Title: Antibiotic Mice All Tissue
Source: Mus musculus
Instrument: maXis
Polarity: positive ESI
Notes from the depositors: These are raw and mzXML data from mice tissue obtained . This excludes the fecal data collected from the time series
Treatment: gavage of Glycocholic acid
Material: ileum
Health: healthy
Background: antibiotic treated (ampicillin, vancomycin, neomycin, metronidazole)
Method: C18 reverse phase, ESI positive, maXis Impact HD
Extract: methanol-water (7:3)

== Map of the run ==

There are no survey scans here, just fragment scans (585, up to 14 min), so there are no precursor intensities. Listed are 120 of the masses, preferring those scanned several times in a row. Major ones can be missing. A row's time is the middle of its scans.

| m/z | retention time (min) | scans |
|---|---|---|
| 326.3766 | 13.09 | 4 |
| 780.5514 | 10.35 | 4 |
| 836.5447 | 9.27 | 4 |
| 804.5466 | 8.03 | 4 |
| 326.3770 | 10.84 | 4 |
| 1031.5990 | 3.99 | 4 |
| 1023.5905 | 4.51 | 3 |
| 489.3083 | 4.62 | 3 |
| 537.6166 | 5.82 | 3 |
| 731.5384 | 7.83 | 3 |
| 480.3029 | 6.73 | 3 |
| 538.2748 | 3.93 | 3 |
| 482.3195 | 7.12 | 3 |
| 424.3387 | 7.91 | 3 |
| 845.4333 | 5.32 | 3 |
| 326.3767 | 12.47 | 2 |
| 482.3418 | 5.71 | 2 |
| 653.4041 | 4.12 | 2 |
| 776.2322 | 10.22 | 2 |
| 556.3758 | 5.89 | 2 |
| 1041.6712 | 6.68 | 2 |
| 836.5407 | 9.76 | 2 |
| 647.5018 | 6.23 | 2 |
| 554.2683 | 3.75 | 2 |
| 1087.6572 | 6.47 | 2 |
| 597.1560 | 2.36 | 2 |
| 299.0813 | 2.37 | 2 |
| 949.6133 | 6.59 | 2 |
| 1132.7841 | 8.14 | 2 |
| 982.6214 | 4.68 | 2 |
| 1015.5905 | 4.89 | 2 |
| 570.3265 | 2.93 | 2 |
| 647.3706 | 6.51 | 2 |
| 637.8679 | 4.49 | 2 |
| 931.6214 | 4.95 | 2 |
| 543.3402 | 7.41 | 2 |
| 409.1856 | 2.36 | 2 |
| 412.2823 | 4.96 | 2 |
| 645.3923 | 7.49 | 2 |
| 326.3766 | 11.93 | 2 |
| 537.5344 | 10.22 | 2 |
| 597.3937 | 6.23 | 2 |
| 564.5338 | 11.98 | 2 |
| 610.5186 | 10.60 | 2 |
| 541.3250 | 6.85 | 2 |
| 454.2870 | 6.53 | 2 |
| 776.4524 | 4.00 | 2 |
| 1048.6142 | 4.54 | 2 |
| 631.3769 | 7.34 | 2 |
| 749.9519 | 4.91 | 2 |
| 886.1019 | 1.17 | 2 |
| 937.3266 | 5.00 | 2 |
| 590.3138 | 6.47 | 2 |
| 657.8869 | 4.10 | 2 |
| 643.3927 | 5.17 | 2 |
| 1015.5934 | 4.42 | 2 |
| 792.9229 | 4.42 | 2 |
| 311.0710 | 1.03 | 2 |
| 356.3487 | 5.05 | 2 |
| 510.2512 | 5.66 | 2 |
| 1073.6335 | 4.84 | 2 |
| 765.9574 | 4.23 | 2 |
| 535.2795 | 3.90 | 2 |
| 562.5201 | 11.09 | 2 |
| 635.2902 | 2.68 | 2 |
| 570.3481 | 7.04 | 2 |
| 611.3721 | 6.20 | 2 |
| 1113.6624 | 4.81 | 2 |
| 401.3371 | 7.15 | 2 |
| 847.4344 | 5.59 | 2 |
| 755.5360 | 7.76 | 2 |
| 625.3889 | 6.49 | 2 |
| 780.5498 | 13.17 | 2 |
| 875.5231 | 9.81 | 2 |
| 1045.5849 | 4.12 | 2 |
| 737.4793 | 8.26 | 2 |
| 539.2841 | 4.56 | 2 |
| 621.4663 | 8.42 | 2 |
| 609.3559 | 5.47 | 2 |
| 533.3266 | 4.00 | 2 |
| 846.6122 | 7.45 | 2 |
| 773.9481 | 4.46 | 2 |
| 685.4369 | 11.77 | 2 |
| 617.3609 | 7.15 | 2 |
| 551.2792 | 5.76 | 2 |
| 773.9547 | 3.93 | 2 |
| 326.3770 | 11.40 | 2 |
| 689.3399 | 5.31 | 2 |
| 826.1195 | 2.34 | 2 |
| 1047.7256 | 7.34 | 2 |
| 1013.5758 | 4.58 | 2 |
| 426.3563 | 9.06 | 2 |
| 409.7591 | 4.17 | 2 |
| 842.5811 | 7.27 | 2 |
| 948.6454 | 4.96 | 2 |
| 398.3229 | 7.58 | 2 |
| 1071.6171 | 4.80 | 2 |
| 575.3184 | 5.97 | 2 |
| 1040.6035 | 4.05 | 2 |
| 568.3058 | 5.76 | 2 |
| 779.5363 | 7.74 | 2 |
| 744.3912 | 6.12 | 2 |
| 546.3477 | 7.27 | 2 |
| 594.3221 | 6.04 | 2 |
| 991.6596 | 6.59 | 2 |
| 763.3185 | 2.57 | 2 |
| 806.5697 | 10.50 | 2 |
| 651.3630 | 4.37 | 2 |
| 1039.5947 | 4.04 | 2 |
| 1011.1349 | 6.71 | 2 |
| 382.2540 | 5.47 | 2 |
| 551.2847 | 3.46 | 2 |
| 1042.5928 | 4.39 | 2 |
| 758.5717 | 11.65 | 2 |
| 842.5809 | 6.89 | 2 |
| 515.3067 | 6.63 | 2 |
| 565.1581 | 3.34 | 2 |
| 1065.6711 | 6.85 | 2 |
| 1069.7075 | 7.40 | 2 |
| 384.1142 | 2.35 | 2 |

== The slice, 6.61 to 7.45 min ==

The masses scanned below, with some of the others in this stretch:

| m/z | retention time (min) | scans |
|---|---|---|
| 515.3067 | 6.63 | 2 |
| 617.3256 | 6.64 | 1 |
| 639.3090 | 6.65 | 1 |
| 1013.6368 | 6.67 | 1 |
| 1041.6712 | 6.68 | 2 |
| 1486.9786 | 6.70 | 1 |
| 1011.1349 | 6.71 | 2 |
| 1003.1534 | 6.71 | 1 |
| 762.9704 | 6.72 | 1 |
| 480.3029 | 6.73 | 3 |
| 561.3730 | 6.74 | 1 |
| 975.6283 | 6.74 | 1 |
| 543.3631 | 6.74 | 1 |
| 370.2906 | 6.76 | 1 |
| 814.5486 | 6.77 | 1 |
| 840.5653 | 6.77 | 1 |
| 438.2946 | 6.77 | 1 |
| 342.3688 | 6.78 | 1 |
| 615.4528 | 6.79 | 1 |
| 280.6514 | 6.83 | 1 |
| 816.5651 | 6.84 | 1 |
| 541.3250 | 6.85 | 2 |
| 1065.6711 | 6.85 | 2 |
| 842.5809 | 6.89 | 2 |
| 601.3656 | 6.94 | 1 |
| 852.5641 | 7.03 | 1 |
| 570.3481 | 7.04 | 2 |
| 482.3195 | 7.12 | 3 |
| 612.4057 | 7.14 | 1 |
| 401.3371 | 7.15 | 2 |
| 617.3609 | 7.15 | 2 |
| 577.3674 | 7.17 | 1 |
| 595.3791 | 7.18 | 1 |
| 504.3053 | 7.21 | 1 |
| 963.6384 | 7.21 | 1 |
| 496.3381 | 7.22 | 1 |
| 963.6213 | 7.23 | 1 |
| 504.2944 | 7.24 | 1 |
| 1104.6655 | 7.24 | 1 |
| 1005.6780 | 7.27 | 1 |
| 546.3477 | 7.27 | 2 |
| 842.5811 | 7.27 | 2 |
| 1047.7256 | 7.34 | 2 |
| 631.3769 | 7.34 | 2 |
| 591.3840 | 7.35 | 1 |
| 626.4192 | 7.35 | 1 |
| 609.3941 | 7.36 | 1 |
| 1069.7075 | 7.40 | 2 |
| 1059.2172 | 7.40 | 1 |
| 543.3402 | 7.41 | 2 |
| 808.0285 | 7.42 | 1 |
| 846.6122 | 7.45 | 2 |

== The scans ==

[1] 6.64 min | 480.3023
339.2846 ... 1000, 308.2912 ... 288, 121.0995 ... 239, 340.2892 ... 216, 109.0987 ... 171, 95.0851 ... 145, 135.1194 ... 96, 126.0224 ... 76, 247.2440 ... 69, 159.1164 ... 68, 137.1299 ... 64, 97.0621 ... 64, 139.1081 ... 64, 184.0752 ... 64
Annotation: Mass differences fit C2H8NO4P to 339.2846. Tentative composition C23H47NO7P+.

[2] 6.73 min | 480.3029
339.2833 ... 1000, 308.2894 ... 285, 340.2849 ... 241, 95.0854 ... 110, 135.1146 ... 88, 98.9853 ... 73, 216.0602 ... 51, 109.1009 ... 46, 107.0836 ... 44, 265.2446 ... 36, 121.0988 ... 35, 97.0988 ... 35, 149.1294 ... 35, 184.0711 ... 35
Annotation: Mass differences fit C2H8NO4P to 339.2833. Tentative composition C23H47NO7P+. This scan alone may not settle the call.

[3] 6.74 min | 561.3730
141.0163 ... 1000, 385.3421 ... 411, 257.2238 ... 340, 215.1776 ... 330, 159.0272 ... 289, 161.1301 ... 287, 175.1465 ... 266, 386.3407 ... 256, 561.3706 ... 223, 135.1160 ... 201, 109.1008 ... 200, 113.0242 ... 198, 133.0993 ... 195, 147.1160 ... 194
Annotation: Mass differences fit C6H8O6 to 385.3421. Tentative composition C33H53O7+.

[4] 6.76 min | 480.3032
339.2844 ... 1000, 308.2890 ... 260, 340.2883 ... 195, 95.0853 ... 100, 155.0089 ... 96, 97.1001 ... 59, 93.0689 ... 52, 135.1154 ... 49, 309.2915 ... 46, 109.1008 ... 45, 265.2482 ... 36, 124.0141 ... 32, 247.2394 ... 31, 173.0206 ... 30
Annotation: Mass differences fit C2H8NO4P to 339.2844. Ion formula C23H47NO7P+; adduct and structure open. Class: Glycerophospholipids. This scan alone may not settle the call.

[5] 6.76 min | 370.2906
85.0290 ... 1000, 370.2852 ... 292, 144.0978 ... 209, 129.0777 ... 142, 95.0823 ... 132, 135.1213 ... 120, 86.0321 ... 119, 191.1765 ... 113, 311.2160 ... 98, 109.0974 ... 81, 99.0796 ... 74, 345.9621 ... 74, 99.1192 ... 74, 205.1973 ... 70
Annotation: Tentatively the lipid CAR 14:1 (C21H40NO4, [M]+). This scan alone may not settle the call.

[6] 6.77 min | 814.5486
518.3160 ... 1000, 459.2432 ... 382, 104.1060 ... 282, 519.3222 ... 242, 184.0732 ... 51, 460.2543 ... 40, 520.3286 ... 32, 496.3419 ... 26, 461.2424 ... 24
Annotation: Tentative composition C44H81NO10P+. This scan alone may not settle the call.

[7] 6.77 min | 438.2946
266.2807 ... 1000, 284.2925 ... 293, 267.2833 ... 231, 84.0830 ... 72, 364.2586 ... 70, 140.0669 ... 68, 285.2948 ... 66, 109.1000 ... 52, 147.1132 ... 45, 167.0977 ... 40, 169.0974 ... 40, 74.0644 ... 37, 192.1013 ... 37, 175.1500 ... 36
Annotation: Fragments: 364.2586 C18H39NO4P+, 284.2925 C18H38NO+, 109.1000 C8H13+. Ion formula C21H45NO6P+; adduct and structure open.

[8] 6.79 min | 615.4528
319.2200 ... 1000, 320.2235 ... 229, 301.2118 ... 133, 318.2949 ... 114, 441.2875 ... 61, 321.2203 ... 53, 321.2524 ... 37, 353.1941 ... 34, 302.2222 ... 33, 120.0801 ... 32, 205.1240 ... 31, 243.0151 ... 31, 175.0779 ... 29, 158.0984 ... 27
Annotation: Ion formula C36H64NaO6+; adduct and structure open. This scan alone may not settle the call. Much of the strong signal is not assigned to this ion.

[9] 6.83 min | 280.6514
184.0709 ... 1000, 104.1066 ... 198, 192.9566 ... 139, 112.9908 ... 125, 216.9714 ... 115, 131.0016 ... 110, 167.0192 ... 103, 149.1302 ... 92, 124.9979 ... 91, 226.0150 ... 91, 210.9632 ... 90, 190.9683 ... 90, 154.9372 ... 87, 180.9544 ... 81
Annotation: Likely inorganic or metal-containing ion. This scan alone may not settle the call.

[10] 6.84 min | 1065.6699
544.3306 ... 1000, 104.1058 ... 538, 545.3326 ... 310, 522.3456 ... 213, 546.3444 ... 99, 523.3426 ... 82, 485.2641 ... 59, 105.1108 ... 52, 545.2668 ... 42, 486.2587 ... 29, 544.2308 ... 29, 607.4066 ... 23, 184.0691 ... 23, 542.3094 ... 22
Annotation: Ion formula C52H104N2NaO14P2+; adduct and structure open. Much of the strong signal is not assigned to this ion.

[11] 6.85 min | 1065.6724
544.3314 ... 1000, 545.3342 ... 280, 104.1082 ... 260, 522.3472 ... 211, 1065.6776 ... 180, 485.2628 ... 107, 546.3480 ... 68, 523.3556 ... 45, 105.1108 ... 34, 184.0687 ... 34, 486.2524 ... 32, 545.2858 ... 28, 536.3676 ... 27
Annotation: Ion formula C52H104N2NaO14P2+; adduct and structure open. Much of the strong signal is not assigned to this ion.

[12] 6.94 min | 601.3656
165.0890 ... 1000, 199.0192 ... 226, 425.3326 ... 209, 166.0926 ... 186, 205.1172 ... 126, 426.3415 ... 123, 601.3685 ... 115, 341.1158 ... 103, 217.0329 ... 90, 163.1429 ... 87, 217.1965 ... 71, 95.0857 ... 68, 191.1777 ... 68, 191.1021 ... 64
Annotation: Mass differences fit C6H8O6 to 425.3326. Tentative composition C35H53O8+. This scan alone may not settle the call.

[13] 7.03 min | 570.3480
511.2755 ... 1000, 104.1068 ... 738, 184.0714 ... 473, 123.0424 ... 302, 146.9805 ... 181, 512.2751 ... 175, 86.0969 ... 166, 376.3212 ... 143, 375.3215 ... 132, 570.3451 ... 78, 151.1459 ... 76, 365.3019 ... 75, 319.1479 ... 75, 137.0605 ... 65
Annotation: Mass differences fit C3H9N to 511.2755. Likely formula C28H54NO7P ([M+Na]+, ion C28H54NNaO7P+). Class: Glycerophospholipids. This scan alone may not settle the call.

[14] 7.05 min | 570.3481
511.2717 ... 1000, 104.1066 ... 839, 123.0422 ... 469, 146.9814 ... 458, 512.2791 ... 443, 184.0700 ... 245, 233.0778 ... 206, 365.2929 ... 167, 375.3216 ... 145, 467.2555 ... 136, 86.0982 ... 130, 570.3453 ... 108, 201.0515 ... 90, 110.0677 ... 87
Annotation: Mass differences fit C3H9N to 511.2717. Ion formula C28H54NNaO7P+; adduct and structure open. Class: Glycerophospholipids. This scan alone may not settle the call.

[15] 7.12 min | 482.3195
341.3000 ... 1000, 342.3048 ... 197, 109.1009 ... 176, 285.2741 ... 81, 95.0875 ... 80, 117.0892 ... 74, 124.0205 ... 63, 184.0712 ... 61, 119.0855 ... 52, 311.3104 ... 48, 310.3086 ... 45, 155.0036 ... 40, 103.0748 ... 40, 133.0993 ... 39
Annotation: Mass differences fit C2H8NO4P to 341.3000. Tentative composition C23H49NO7P+. This ion alone may not settle the call.

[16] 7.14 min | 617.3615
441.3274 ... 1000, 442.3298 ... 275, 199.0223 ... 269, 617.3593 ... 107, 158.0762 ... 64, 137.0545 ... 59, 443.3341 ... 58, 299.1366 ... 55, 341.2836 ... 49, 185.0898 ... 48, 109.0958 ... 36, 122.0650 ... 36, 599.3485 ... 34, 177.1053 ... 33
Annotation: Mass differences fit C6H8O6 to 441.3274. Likely formula C33H54O9 ([M+Na]+, ion C33H54NaO9+). Much of the strong signal is not assigned to this ion.

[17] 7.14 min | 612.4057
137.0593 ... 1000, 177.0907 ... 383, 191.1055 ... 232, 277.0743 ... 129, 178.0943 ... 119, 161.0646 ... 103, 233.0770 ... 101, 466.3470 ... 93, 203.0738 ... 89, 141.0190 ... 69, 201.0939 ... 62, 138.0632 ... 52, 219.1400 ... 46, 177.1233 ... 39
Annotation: Appears at about the same time as scan 16, and the two masses fit one molecule, C33H54O9, as [M+Na]+ there and [M+NH4]+ here. So this ion is probably C33H58NO9+.

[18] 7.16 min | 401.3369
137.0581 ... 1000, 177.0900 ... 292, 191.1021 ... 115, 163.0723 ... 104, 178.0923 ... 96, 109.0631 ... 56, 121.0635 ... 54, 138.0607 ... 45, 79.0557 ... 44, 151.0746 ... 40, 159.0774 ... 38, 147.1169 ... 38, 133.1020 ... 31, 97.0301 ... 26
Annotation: Fragments: 177.0900 C11H13O2+, 151.0746 C9H11O2+, 137.0581 C8H9O2+, 121.0635 C8H9O+, 109.0631 C7H9O+, 79.0557 C6H7+. Ion formula C27H45O2+; adduct and structure open.

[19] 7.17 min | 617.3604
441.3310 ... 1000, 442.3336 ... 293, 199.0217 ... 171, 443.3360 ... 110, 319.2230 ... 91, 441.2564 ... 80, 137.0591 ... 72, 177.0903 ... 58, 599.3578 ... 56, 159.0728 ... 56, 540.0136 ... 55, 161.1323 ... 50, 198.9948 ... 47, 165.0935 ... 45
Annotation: Mass differences fit C6H8O6 to 441.3310. Likely formula C33H54O9 ([M+Na]+, ion C33H54NaO9+). This scan alone may not settle the call.

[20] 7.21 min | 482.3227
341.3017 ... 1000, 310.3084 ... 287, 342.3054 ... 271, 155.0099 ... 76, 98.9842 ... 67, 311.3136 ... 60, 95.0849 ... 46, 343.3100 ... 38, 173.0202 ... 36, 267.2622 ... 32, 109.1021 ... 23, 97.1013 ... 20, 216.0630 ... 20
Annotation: Mass differences fit C2H8NO4P to 341.3017. Tentatively the lipid LPE 18:0 (C23H48NO7P, [M+H]+). This ion alone may not settle the call.

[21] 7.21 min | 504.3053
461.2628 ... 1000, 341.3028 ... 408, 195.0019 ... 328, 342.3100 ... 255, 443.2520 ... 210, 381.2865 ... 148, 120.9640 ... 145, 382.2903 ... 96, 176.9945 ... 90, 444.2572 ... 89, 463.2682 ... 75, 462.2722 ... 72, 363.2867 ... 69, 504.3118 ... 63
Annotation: Fragments: 461.2628 C21H43NaO7P+, 443.2520 C21H41NaO6P+, 341.3028 C21H41O3+, 195.0019 C3H9NaO6P+. Tentatively the lipid LPE 18:0 (C23H48NO7P, [M+Na]+).

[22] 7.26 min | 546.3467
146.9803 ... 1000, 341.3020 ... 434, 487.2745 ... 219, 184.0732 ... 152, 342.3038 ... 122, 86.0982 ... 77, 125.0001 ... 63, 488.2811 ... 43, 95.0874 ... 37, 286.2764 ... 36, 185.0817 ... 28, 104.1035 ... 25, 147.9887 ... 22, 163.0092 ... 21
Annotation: Mass differences fit C3H9N to 487.2745. Assigned product ions: 487.2745 C23H45NaO7P+, 341.3020 C21H41O3+, 146.9803 C2H5NaO4P+. Likely the lipid LPC 18:0 (C26H54NO7P, [M+Na]+).

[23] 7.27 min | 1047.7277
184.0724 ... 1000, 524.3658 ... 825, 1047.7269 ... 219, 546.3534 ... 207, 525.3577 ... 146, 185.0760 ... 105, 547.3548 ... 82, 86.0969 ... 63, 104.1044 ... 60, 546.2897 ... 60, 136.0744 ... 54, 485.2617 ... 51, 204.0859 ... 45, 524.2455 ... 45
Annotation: Appears at about the same time as scan 22, and the two masses fit one molecule, C26H54NO7P, as [M+Na]+ there and [2M+H]+ here. That would make the ion C52H109N2O14P2+.

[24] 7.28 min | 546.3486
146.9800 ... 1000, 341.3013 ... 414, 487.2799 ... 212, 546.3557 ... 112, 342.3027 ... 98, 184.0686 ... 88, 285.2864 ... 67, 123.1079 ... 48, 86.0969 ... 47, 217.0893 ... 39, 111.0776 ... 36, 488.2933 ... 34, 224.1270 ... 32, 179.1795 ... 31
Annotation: Mass differences fit C3H9N to 487.2799. Fragment formulas: 487.2799 C23H45NaO7P+, 341.3013 C21H41O3+, 86.0969 C5H12N+. Ion formula C26H54NNaO7P+; adduct and structure open.

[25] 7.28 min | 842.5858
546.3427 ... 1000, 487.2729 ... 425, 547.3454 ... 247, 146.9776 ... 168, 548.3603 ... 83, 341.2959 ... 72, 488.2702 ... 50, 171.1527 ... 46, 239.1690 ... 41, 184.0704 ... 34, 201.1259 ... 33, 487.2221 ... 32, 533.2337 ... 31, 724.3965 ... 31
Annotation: Tentative composition C46H85NO10P+. This scan alone may not settle the call.

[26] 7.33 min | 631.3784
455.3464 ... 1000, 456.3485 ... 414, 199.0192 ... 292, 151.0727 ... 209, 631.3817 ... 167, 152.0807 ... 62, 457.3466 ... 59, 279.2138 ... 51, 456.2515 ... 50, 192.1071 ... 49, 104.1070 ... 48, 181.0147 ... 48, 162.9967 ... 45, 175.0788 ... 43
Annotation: Mass differences fit C6H8O6 to 455.3464. Peaks explained: 279.2138 C14H31O5+, 181.0147 C8H5O5+, 151.0727 C7H12NaO2+. Likely formula C34H56O9 ([M+Na]+, ion C34H56NaO9+).

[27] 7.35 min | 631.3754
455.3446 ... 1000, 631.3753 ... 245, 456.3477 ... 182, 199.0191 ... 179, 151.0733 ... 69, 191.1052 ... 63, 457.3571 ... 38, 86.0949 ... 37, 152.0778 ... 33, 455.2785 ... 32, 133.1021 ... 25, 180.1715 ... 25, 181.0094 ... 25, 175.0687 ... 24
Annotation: Mass differences fit C6H8O6 to 455.3446. Likely formula C34H56O9 ([M+Na]+, ion C34H56NaO9+).

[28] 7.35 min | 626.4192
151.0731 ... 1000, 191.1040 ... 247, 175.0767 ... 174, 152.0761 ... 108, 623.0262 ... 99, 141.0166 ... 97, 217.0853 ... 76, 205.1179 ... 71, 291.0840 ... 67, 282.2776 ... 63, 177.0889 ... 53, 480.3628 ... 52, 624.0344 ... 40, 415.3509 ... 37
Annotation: Elutes with scan 26, and the two masses fit one molecule, C34H56O9, as [M+Na]+ there and [M+NH4]+ here. So this ion is probably C34H60NO9+.

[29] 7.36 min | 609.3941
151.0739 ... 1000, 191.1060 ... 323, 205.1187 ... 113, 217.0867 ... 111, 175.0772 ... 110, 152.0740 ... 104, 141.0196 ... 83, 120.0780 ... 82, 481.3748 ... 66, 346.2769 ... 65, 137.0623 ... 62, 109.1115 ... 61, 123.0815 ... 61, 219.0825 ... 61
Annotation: Elutes with scan 26, and together they fit one molecule, C34H56O9, as [M+Na]+ there and [M+H]+ here. The ion is then C34H57O9+.

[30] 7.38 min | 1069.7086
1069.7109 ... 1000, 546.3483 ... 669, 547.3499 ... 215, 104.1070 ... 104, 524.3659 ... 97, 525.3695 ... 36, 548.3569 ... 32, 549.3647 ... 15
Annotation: Tentative composition C52H108N2NaO14P2+. This ion alone may not settle the call.

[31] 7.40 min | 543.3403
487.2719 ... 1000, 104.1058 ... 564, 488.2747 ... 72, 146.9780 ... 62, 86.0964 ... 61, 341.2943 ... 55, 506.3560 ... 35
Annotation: Tentatively the lipid LPS 18:0 (C24H48NO9P, [M+NH4]+). This ion alone may not settle the call.

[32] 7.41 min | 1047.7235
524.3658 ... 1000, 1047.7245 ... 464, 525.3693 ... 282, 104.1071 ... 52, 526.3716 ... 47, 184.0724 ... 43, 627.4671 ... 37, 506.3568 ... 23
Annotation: Comes out with scan 22, and the two masses fit one molecule, C26H54NO7P, as [M+Na]+ there and [2M+H]+ here. That would make the ion C52H109N2O14P2+.

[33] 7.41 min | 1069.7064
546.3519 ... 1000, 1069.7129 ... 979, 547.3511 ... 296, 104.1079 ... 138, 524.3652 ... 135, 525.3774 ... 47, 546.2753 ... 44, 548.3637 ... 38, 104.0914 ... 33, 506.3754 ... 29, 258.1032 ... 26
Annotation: Ion formula C52H108N2NaO14P2+; adduct and structure open. Much of the strong signal is not assigned to this ion.

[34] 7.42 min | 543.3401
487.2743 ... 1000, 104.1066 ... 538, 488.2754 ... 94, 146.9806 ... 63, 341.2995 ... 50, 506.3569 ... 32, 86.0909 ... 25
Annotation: Mass differences fit C4H8 to 487.2743. Tentatively the lipid LPS 18:0 (C24H48NO9P, [M+NH4]+). This ion alone may not settle the call.

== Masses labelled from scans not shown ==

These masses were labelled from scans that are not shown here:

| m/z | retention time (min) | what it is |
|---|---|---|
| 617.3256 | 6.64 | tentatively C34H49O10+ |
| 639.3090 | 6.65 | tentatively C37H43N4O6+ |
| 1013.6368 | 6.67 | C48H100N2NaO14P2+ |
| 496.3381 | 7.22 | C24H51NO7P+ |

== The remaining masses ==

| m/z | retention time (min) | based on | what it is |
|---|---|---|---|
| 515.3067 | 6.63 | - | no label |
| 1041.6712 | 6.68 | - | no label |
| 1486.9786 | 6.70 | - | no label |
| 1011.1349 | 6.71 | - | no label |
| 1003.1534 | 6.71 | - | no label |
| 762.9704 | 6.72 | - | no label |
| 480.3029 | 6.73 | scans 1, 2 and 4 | tentatively C23H47NO7P+ |
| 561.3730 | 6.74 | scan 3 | tentatively C33H53O7+ |
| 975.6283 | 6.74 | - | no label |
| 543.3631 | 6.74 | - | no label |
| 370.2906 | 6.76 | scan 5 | tentatively CAR 14:1, C21H40NO4 [M]+ |
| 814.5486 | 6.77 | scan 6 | tentatively C44H81NO10P+ |
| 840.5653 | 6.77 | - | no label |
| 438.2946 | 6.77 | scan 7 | probably C21H45NO6P+ |
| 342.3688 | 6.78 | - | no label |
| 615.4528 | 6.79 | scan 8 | probably C36H64NaO6+ (the spectrum may be mixed) |
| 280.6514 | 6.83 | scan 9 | probably an inorganic or metal-containing ion |
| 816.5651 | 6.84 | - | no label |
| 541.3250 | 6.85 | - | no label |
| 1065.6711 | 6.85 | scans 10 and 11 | probably C52H104N2NaO14P2+ (the spectrum may be mixed) |
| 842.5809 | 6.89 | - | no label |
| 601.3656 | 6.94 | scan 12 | tentatively C35H53O8+ |
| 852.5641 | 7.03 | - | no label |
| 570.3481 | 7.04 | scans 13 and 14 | probably C28H54NO7P [M+Na]+ |
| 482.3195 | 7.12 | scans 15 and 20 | tentatively LPE 18:0, C23H48NO7P [M+H]+ |
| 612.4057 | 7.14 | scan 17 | probably C33H54O9 [M+NH4]+ |
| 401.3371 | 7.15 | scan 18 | C27H45O2+ |
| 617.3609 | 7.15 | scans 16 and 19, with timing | probably [M+Na]+ of the molecule that gives 612.4057 (C33H54O9) |
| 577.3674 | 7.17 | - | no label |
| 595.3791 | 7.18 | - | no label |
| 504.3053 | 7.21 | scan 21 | tentatively LPE 18:0, C23H48NO7P [M+Na]+ |
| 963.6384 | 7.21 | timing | probably [2M+H]+ of the molecule that gives 504.3053 (tentatively LPE 18:0) |
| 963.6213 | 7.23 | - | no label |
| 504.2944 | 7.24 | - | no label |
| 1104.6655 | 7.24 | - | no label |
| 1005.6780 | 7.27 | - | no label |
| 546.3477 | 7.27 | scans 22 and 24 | likely LPC 18:0, C26H54NO7P [M+Na]+ |
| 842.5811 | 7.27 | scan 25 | tentatively C46H85NO10P+ |
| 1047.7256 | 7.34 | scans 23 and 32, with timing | probably [2M+H]+ of the molecule that gives 546.3477 (likely LPC 18:0) |
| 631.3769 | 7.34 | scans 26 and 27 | probably C34H56O9 [M+Na]+ |
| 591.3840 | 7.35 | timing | probably [M+H-H2O]+ of the molecule that gives 631.3769 (C34H56O9) |
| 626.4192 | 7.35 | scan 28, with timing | probably [M+NH4]+ of the molecule that gives 631.3769 (C34H56O9) |
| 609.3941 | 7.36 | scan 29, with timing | probably [M+H]+ of the molecule that gives 631.3769 (C34H56O9) |
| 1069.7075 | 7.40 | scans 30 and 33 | tentatively C52H108N2NaO14P2+ |
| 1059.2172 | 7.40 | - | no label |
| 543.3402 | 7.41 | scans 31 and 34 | tentatively LPS 18:0, C24H48NO9P [M+NH4]+ |
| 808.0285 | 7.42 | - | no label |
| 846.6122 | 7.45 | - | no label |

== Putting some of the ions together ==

- At 7.14 min, 2 masses probably come from one molecule, C33H54O9: 612.4057 [M+NH4]+ and 617.3609 [M+Na]+.
- At 7.21 min, 2 masses probably come from one molecule, tentatively LPE 18:0 (C23H48NO7P): 504.3053 [M+Na]+ and 963.6384 [2M+H]+.
- At 7.27 min, 2 masses probably come from one molecule, likely LPC 18:0 (C26H54NO7P): 546.3477 [M+Na]+ and 1047.7256 [2M+H]+.
- At 7.34 min, 4 masses probably come from one molecule, C34H56O9: 631.3769 [M+Na]+, 609.3941 [M+H]+, 626.4192 [M+NH4]+ and 591.3840 [M+H-H2O]+.